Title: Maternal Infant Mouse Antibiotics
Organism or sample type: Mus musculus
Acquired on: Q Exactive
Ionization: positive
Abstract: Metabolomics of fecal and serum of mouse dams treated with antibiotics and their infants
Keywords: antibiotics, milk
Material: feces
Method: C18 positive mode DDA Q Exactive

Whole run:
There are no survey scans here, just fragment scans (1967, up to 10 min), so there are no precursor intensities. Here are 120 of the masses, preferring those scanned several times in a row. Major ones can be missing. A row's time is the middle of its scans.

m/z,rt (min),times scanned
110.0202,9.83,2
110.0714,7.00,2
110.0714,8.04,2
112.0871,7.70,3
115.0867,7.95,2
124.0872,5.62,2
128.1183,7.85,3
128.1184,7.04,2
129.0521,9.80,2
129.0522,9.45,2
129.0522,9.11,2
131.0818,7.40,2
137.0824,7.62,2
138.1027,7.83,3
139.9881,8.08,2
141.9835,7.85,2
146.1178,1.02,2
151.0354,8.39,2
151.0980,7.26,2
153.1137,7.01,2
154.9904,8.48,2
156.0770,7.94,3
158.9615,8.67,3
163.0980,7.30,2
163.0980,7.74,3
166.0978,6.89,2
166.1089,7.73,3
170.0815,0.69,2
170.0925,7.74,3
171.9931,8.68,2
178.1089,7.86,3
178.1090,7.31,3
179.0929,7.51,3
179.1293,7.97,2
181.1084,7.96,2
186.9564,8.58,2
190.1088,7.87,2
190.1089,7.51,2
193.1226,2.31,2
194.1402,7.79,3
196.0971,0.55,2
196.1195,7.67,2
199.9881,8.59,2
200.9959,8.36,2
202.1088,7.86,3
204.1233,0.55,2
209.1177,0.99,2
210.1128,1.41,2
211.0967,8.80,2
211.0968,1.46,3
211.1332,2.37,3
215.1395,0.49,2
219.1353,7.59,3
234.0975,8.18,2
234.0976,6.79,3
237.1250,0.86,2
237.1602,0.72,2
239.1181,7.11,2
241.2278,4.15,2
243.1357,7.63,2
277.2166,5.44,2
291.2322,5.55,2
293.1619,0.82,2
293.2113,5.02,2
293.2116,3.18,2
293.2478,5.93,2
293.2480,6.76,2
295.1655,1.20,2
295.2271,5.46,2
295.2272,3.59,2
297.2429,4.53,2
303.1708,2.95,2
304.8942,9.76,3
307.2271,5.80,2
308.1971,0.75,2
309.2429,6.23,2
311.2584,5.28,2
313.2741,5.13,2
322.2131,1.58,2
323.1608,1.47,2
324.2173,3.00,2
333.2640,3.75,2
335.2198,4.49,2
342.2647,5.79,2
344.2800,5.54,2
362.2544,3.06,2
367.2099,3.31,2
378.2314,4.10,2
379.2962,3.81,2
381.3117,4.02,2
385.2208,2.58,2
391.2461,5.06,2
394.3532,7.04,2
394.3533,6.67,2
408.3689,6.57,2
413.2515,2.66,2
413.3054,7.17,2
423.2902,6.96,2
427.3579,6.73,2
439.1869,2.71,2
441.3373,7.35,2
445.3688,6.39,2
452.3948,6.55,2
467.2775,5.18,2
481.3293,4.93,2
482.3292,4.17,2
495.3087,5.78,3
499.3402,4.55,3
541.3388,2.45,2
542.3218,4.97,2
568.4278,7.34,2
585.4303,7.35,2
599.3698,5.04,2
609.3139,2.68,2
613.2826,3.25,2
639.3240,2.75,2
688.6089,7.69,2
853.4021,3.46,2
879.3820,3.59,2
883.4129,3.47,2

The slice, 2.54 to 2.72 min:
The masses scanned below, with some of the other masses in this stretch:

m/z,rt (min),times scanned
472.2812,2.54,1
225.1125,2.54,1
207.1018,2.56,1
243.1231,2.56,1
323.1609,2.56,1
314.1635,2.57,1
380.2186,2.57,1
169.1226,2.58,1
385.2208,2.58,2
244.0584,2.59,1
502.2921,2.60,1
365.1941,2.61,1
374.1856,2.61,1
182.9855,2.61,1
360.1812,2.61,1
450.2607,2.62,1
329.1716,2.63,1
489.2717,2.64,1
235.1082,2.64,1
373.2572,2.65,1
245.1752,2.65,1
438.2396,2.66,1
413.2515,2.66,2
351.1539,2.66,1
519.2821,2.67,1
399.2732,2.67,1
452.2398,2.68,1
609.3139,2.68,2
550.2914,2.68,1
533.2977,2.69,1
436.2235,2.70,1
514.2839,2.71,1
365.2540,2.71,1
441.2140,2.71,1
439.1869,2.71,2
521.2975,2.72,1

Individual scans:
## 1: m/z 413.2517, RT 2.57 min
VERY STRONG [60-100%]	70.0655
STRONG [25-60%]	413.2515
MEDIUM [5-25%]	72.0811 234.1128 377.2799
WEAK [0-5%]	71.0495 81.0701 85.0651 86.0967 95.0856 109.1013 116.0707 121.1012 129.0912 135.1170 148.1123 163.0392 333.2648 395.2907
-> Small ions: 72.0811 C4H10N+, 70.0655 C4H8N+. Often a marker: 70.0655 (proline immonium); isomers are possible.

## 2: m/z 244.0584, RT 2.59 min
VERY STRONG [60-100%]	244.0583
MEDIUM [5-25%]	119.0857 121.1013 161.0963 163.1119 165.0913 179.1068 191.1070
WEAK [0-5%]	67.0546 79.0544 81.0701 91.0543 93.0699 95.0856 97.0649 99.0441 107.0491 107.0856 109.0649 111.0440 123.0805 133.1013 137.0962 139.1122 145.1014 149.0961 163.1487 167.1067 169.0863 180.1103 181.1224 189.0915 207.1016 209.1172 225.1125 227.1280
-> Ion formula C11H11NNaO4+; adduct and structure open. Another ion of the same compound would help confirm this.

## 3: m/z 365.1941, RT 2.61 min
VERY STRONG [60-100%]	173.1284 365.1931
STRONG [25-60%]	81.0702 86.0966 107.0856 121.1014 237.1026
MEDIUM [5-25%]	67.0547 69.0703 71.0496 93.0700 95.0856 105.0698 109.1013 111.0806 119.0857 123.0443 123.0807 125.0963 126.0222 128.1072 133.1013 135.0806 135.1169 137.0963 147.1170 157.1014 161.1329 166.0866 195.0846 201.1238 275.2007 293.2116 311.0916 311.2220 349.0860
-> Small ions: 173.1284 C8H17N2O2+, 166.0866 C9H12NO2+, 161.1329 C12H17+, 157.1014 C12H13+, 147.1170 C11H15+, 137.0963 C9H13O+, 135.1169 C10H15+, 135.0806 C9H11O+, 133.1013 C10H13+, 128.1072 C7H14NO+, 125.0963 C8H13O+, 123.0807 C8H11O+, 123.0443 C7H7O2+, 119.0857 C9H11+, 111.0806 C7H11O+, 109.1013 C8H13+, 107.0856 C8H11+, 105.0698 C8H9+, 95.0856 C7H11+, 93.0700 C7H9+, 86.0966 C5H12N+, 81.0702 C6H9+, 71.0496 C4H7O+, 69.0703 C5H9+, 67.0547 C5H7+. Often a marker: 86.0966 (leucine or isoleucine immonium); isomers are possible.

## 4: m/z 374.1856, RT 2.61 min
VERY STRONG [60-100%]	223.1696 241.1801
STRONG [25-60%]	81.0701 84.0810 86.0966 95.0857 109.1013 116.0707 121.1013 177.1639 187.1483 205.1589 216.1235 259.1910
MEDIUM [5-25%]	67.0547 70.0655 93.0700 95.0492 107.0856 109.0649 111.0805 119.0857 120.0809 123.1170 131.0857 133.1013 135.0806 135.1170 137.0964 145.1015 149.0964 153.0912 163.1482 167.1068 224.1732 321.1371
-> Small ions: 163.1482 C12H19+, 153.0912 C9H13O2+, 149.0964 C10H13O+, 145.1015 C11H13+, 137.0964 C9H13O+, 135.1170 C10H15+, 135.0806 C9H11O+, 133.1013 C10H13+, 131.0857 C10H11+, 123.1170 C9H15+, 120.0809 C8H10N+, 119.0857 C9H11+, 116.0707 C5H10NO2+, 111.0805 C7H11O+, 109.1013 C8H13+, 109.0649 C7H9O+, 107.0856 C8H11+, 95.0857 C7H11+, 95.0492 C6H7O+, 93.0700 C7H9+, 86.0966 C5H12N+, 84.0810 C5H10N+, 81.0701 C6H9+, 70.0655 C4H8N+, 67.0547 C5H7+. Often a marker: 120.0809 (phenylalanine immonium), 86.0966 (leucine or isoleucine immonium), 84.0810 (lysine or pipecolate immonium); isomers are possible.

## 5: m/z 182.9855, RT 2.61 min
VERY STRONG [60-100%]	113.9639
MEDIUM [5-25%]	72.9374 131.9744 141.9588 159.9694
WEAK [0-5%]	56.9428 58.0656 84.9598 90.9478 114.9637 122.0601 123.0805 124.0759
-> Reads as inorganic or metal-containing ion. Confidence 0.80.

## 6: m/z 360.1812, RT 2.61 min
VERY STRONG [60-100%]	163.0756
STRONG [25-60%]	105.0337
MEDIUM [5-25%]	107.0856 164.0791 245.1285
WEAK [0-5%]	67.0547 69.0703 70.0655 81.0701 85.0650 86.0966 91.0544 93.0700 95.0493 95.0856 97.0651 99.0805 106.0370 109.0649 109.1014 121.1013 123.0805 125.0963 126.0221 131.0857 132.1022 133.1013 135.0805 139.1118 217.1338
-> [M+NH4]+ of C20H22O5; best candidate, uncertain: Di(propylene glycol) dibenzoate, CC(COCC(C)OC(=O)c1ccccc1)OC(=O)c1ccccc1. Confidence 0.59. Likely class: Benzene and substituted derivatives.
Peaks: 81.0701 C6H9+; 97.0651 C6H9O+; 105.0337 C7H5O+; 107.0856 C8H11+; 133.1013 C10H13+; 163.0756 C10H11O2+ loss of C10H15NO3
Chance of each structure for C20H22O5 [M+NH4]+: 59% Di(propylene glycol) dibenzoate, CC(COCC(C)OC(=O)c1ccccc1)OC(=O)c1ccccc1; 14% 2-(2-benzoyloxypropoxy)propyl benzoate, CC(COC(=O)c1ccccc1)OCC(C)OC(=O)c1ccccc1; 6% 2-(1-benzoyloxypropan-2-yloxy)propyl benzoate, CC(COC(=O)c1ccccc1)OC(C)COC(=O)c1ccccc1; 4% 3-(3-benzoyloxypropoxy)propyl benzoate, O=C(OCCCOCCCOC(=O)c1ccccc1)c1ccccc1; 17% not listed

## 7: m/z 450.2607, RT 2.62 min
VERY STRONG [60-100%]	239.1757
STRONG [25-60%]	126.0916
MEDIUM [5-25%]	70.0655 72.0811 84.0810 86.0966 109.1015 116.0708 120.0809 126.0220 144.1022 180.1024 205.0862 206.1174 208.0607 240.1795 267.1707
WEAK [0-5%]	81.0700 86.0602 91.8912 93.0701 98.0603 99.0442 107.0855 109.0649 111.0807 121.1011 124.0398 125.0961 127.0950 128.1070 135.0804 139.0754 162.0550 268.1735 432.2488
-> Best ion formula, uncertain: C23H36N3O6+. Confidence 0.70.
Peaks: 70.0655 C4H8N+; 72.0811 C4H10N+; 81.0700 C6H9+; 84.0810 C5H10N+; 86.0966 C5H12N+; 99.0442 C5H7O2+; 107.0855 C8H11+; 109.0649 C7H9O+; 109.1015 C8H13+; 116.0708 C5H10NO2+; 120.0809 C8H10N+; 126.0916 C7H12NO+; 144.1022 C7H14NO2+; 162.0550 C9H8NO2+; 180.1024 C10H14NO2+; 205.0862 C12H13O3+; 206.1174 C12H16NO2+; 208.0607 C10H10NO4+; 239.1757 C13H23N2O2+; 267.1707 C14H23N2O3+ loss of C9H13NO3

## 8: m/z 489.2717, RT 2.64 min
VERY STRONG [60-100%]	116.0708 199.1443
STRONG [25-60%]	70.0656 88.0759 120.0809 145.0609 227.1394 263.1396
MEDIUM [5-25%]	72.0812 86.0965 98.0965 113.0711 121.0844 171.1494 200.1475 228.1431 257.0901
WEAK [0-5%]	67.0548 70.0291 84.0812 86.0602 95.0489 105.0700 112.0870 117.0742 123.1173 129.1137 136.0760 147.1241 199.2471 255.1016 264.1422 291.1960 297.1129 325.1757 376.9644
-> Best ion formula, uncertain: C25H37N4O6+. Confidence 0.64.
Peaks: 70.0291 C3H4NO+; 70.0656 C4H8N+; 72.0812 C4H10N+; 86.0965 C5H12N+; 88.0759 C4H10NO+; 98.0965 C6H12N+; 113.0711 C5H9N2O+; 116.0708 C5H10NO2+; 120.0809 C8H10N+; 129.1137 C5H13N4+; 136.0760 C8H10NO+; 145.0609 C5H9N2O3+; 171.1494 C9H19N2O+; 199.1443 C10H19N2O2+; 227.1394 C11H19N2O3+; 263.1396 C14H19N2O3+

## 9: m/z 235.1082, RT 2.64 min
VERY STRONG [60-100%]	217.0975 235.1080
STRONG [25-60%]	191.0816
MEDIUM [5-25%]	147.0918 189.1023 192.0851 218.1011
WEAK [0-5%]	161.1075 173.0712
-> [M+H]+ of C12H14N2O3; best candidate, uncertain: 4-(2-hydroxyethyl)-6,7-dimethyl-1H-quinoxaline-2,3-dione, Cc1cc2[nH]c(=O)c(=O)n(CCO)c2cc1C. Confidence 0.56.
Peaks: 147.0918 C9H11N2+ loss of C3H4O3; 189.1023 C11H13N2O+ loss of CH2O2; 191.0816 C10H11N2O2+ loss of C2H4O; 217.0975 C12H13N2O2+ loss of H2O; 235.1080 C12H15N2O3+ precursor
Chance of each structure for C12H14N2O3 [M+H]+: 56% 4-(2-hydroxyethyl)-6,7-dimethyl-1H-quinoxaline-2,3-dione, Cc1cc2[nH]c(=O)c(=O)n(CCO)c2cc1C; 44% not listed

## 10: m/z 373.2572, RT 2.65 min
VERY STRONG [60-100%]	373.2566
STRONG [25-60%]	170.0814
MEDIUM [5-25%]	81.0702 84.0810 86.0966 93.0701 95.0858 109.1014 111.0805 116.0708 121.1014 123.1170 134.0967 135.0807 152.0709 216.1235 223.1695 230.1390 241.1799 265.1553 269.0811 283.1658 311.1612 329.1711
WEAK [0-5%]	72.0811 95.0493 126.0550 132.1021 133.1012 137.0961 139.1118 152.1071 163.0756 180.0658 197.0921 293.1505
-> Small ions: 170.0814 C8H12NO3+, 152.1071 C9H14NO+, 152.0709 C8H10NO2+, 139.1118 C9H15O+, 137.0961 C9H13O+, 135.0807 C9H11O+, 134.0967 C9H12N+, 133.1012 C10H13+, 132.1021 C6H14NO2+, 126.0550 C6H8NO2+, 123.1170 C9H15+, 116.0708 C5H10NO2+, 111.0805 C7H11O+, 109.1014 C8H13+, 95.0858 C7H11+, 95.0493 C6H7O+, 93.0701 C7H9+, 86.0966 C5H12N+, 84.0810 C5H10N+, 81.0702 C6H9+, 72.0811 C4H10N+. Often a marker: 86.0966 (leucine or isoleucine immonium), 84.0810 (lysine or pipecolate immonium); isomers are possible.

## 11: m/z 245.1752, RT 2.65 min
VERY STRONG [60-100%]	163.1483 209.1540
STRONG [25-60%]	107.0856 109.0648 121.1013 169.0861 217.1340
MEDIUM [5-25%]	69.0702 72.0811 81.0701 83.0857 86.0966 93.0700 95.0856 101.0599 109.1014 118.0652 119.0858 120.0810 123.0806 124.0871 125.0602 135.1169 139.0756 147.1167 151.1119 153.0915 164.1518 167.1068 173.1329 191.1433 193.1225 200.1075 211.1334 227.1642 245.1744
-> Best formula C13H24O4 as [M+H]+; not identified further.
Peaks: 69.0702 C5H9+ loss of C8H16O4; 81.0701 C6H9+ loss of C7H16O4; 83.0857 C6H11+ loss of C7H14O4; 93.0700 C7H9+; 95.0856 C7H11+ loss of C6H14O4; 101.0599 C5H9O2+ loss of C8H16O2; 107.0856 C8H11+; 109.0648 C7H9O+; 109.1014 C8H13+ loss of C5H12O4; 119.0858 C9H11+; 123.0806 C8H11O+; 125.0602 C7H9O2+; 135.1169 C10H15+; 147.1167 C11H15+; 151.1119 C10H15O+; 163.1483 C12H19+; 167.1068 C10H15O2+; 173.1329 C13H17+; 191.1433 C13H19O+ loss of 3 H2O; 193.1225 C12H17O2+; 209.1540 C13H21O2+ loss of 2 H2O; 211.1334 C12H19O3+; 227.1642 C13H23O3+ loss of H2O; 245.1744 C13H25O4+ precursor

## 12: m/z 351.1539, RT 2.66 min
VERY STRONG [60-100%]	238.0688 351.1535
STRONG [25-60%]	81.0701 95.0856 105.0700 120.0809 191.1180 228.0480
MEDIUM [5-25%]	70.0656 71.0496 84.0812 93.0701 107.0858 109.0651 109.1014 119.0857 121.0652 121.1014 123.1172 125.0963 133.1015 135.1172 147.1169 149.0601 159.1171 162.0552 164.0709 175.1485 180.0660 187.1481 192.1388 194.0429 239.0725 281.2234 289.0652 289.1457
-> Best ion formula, uncertain: C15H24N2NaO6+. Another ion of the same compound would help confirm this. Confidence 0.65.
Peaks: 70.0656 C4H8N+; 71.0496 C4H7O+; 81.0701 C6H9+; 84.0812 C5H10N+; 93.0701 C7H9+; 95.0856 C7H11+; 105.0700 C8H9+; 107.0858 C8H11+; 109.0651 C7H9O+; 109.1014 C8H13+; 119.0857 C9H11+; 120.0809 C8H10N+; 121.0652 C8H9O+; 123.1172 C9H15+; 125.0963 C8H13O+; 133.1015 C10H13+; 135.1172 C10H15+; 147.1169 C11H15+; 149.0601 C9H9O2+; 159.1171 C12H15+ loss of C3H9N2NaO6; 162.0552 C9H8NO2+; 164.0709 C9H10NO2+ loss of C6H14NNaO4; 175.1485 C13H19+ loss of C2H5N2NaO6; 180.0660 C9H10NO3+ loss of C6H14NNaO3; 187.1481 C14H19+ loss of CH5N2NaO6; 191.1180 C11H15N2O+ loss of C4H9NaO5; 192.1388 C12H18NO+ loss of C3H6NNaO5; 194.0429 C7H9NNaO4+ loss of C8H15NO2; 228.0480 C7H11NNaO6+ loss of C8H13N; 238.0688 C9H13NNaO5+ loss of C6H11NO; 351.1535 C15H24N2NaO6+ precursor

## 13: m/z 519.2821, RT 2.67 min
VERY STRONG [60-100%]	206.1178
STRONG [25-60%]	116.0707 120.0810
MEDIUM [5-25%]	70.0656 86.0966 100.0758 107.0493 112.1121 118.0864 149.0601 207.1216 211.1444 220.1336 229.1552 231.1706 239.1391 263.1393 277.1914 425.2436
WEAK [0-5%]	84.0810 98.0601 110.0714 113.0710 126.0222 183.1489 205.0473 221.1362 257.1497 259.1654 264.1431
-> Ion C26H39N4O7+, likely [M+H]+ of C26H38N4O7; structure open. Confidence 0.82.
Peaks: 70.0656 C4H8N+; 86.0966 C5H12N+; 100.0758 C5H10NO+; 107.0493 C7H7O+; 112.1121 C7H14N+; 116.0707 C5H10NO2+; 118.0864 C5H12NO2+; 120.0810 C8H10N+; 149.0601 C9H9O2+; 206.1178 C12H16NO2+; 211.1444 C11H19N2O2+; 220.1336 C13H18NO2+; 229.1552 C11H21N2O3+; 231.1706 C11H23N2O3+; 239.1391 C12H19N2O3+; 257.1497 C12H21N2O4+; 263.1393 C14H19N2O3+; 277.1914 C16H25N2O2+; 425.2436 C25H33N2O4+ loss of CH6N2O3

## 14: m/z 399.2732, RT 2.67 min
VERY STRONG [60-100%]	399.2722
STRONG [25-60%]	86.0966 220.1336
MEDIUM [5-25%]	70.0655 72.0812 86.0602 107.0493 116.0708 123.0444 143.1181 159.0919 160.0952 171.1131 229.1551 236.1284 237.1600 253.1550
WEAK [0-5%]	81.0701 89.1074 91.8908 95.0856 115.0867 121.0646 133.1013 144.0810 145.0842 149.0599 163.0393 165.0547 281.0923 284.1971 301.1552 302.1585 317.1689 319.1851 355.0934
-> Small ions: 171.1131 C8H15N2O2+, 159.0919 C10H11N2+, 144.0810 C10H10N+, 143.1181 C7H15N2O+, 133.1013 C10H13+, 123.0444 C7H7O2+, 121.0646 C8H9O+, 116.0708 C5H10NO2+, 115.0867 C5H11N2O+, 107.0493 C7H7O+, 95.0856 C7H11+, 89.1074 C4H13N2+, 86.0966 C5H12N+, 86.0602 C4H8NO+, 81.0701 C6H9+, 72.0812 C4H10N+, 70.0655 C4H8N+. Often a marker: 159.0919 (tryptophan immonium), 86.0966 (leucine or isoleucine immonium), 70.0655 (proline immonium); isomers are possible.

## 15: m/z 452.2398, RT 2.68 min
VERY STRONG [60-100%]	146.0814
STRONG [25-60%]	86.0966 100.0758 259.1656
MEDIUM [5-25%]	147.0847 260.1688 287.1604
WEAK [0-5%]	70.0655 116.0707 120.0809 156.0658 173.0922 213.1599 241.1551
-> Ion C22H34N3O7+, likely [M+H]+ of C22H33N3O7; structure open. Confidence 0.90.
Peaks: 86.0966 C5H12N+; 100.0758 C5H10NO+; 146.0814 C6H12NO3+; 156.0658 C7H10NO3+; 213.1599 C11H21N2O2+; 259.1656 C12H23N2O4+ loss of C10H11NO3; 287.1604 C13H23N2O5+ loss of C9H11NO2

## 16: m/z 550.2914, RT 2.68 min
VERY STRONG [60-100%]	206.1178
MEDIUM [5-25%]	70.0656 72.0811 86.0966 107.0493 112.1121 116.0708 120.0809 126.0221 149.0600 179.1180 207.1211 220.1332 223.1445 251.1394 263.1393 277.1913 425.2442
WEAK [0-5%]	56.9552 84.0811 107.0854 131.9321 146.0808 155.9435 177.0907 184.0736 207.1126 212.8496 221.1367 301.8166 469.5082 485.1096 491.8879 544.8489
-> Small ions: 120.0809 C8H10N+, 116.0708 C5H10NO2+, 112.1121 C7H14N+, 107.0493 C7H7O+, 86.0966 C5H12N+, 72.0811 C4H10N+, 70.0656 C4H8N+. Often a marker: 70.0656 (proline immonium); isomers are possible. Tentative formulas, best first: C31H40N3O6+, score 0.33.

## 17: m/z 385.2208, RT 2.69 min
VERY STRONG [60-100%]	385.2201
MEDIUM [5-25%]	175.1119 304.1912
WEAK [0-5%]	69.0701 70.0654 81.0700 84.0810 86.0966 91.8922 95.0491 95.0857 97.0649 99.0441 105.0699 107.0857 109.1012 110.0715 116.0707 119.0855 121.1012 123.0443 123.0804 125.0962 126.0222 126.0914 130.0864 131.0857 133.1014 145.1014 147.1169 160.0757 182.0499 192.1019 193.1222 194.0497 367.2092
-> Precursor loses H2O to 367.2092. Small ions: 147.1169 C11H15+, 145.1014 C11H13+, 133.1014 C10H13+, 131.0857 C10H11+, 130.0864 C6H12NO2+, 126.0914 C7H12NO+, 125.0962 C8H13O+, 123.0804 C8H11O+, 123.0443 C7H7O2+, 119.0855 C9H11+, 116.0707 C5H10NO2+, 110.0715 C5H8N3+, 109.1012 C8H13+, 107.0857 C8H11+, 105.0699 C8H9+, 99.0441 C5H7O2+, 97.0649 C6H9O+, 95.0857 C7H11+, 95.0491 C6H7O+, 86.0966 C5H12N+, 84.0810 C5H10N+, 81.0700 C6H9+, 70.0654 C4H8N+, 69.0701 C5H9+. Often a marker: 110.0715 (histidine immonium), 86.0966 (leucine or isoleucine immonium), 84.0810 (lysine or pipecolate immonium); isomers are possible.

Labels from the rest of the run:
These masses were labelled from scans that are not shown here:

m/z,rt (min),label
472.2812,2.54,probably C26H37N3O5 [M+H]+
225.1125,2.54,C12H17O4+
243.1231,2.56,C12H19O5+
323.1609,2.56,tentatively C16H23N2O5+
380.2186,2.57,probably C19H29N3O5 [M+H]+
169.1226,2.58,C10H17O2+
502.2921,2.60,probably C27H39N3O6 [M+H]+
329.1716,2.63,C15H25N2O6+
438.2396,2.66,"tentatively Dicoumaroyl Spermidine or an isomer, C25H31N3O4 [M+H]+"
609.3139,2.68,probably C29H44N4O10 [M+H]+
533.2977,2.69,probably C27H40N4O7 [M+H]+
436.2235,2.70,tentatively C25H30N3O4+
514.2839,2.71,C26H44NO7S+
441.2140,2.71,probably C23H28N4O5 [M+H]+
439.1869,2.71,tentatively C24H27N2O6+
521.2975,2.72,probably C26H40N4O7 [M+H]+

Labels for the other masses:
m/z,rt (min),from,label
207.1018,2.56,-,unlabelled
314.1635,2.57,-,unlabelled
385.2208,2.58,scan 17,unlabelled
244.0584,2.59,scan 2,probably C11H11NNaO4+
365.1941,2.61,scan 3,unlabelled
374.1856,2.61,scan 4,unlabelled
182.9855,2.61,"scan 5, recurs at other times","probably an inorganic or metal-containing ion (perhaps background, or a peak's tail)"
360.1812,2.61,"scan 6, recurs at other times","tentatively Di(propylene glycol) dibenzoate, C20H22O5 [M+NH4]+, usually a lab contaminant (perhaps background, or a peak's tail)"
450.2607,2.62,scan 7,tentatively C23H36N3O6+
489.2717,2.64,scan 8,tentatively C25H37N4O6+
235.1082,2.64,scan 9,"tentatively 4-(2-hydroxyethyl)-6,7-dimethyl-1H-quinoxaline-2,3-dione, C12H14N2O3 [M+H]+"
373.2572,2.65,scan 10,unlabelled
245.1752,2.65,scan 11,probably C13H24O4 [M+H]+
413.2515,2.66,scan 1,unlabelled
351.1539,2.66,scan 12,tentatively C15H24N2NaO6+
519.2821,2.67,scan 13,probably C26H38N4O7 [M+H]+
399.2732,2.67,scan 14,unlabelled
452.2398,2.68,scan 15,probably C22H33N3O7 [M+H]+
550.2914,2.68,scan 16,unlabelled
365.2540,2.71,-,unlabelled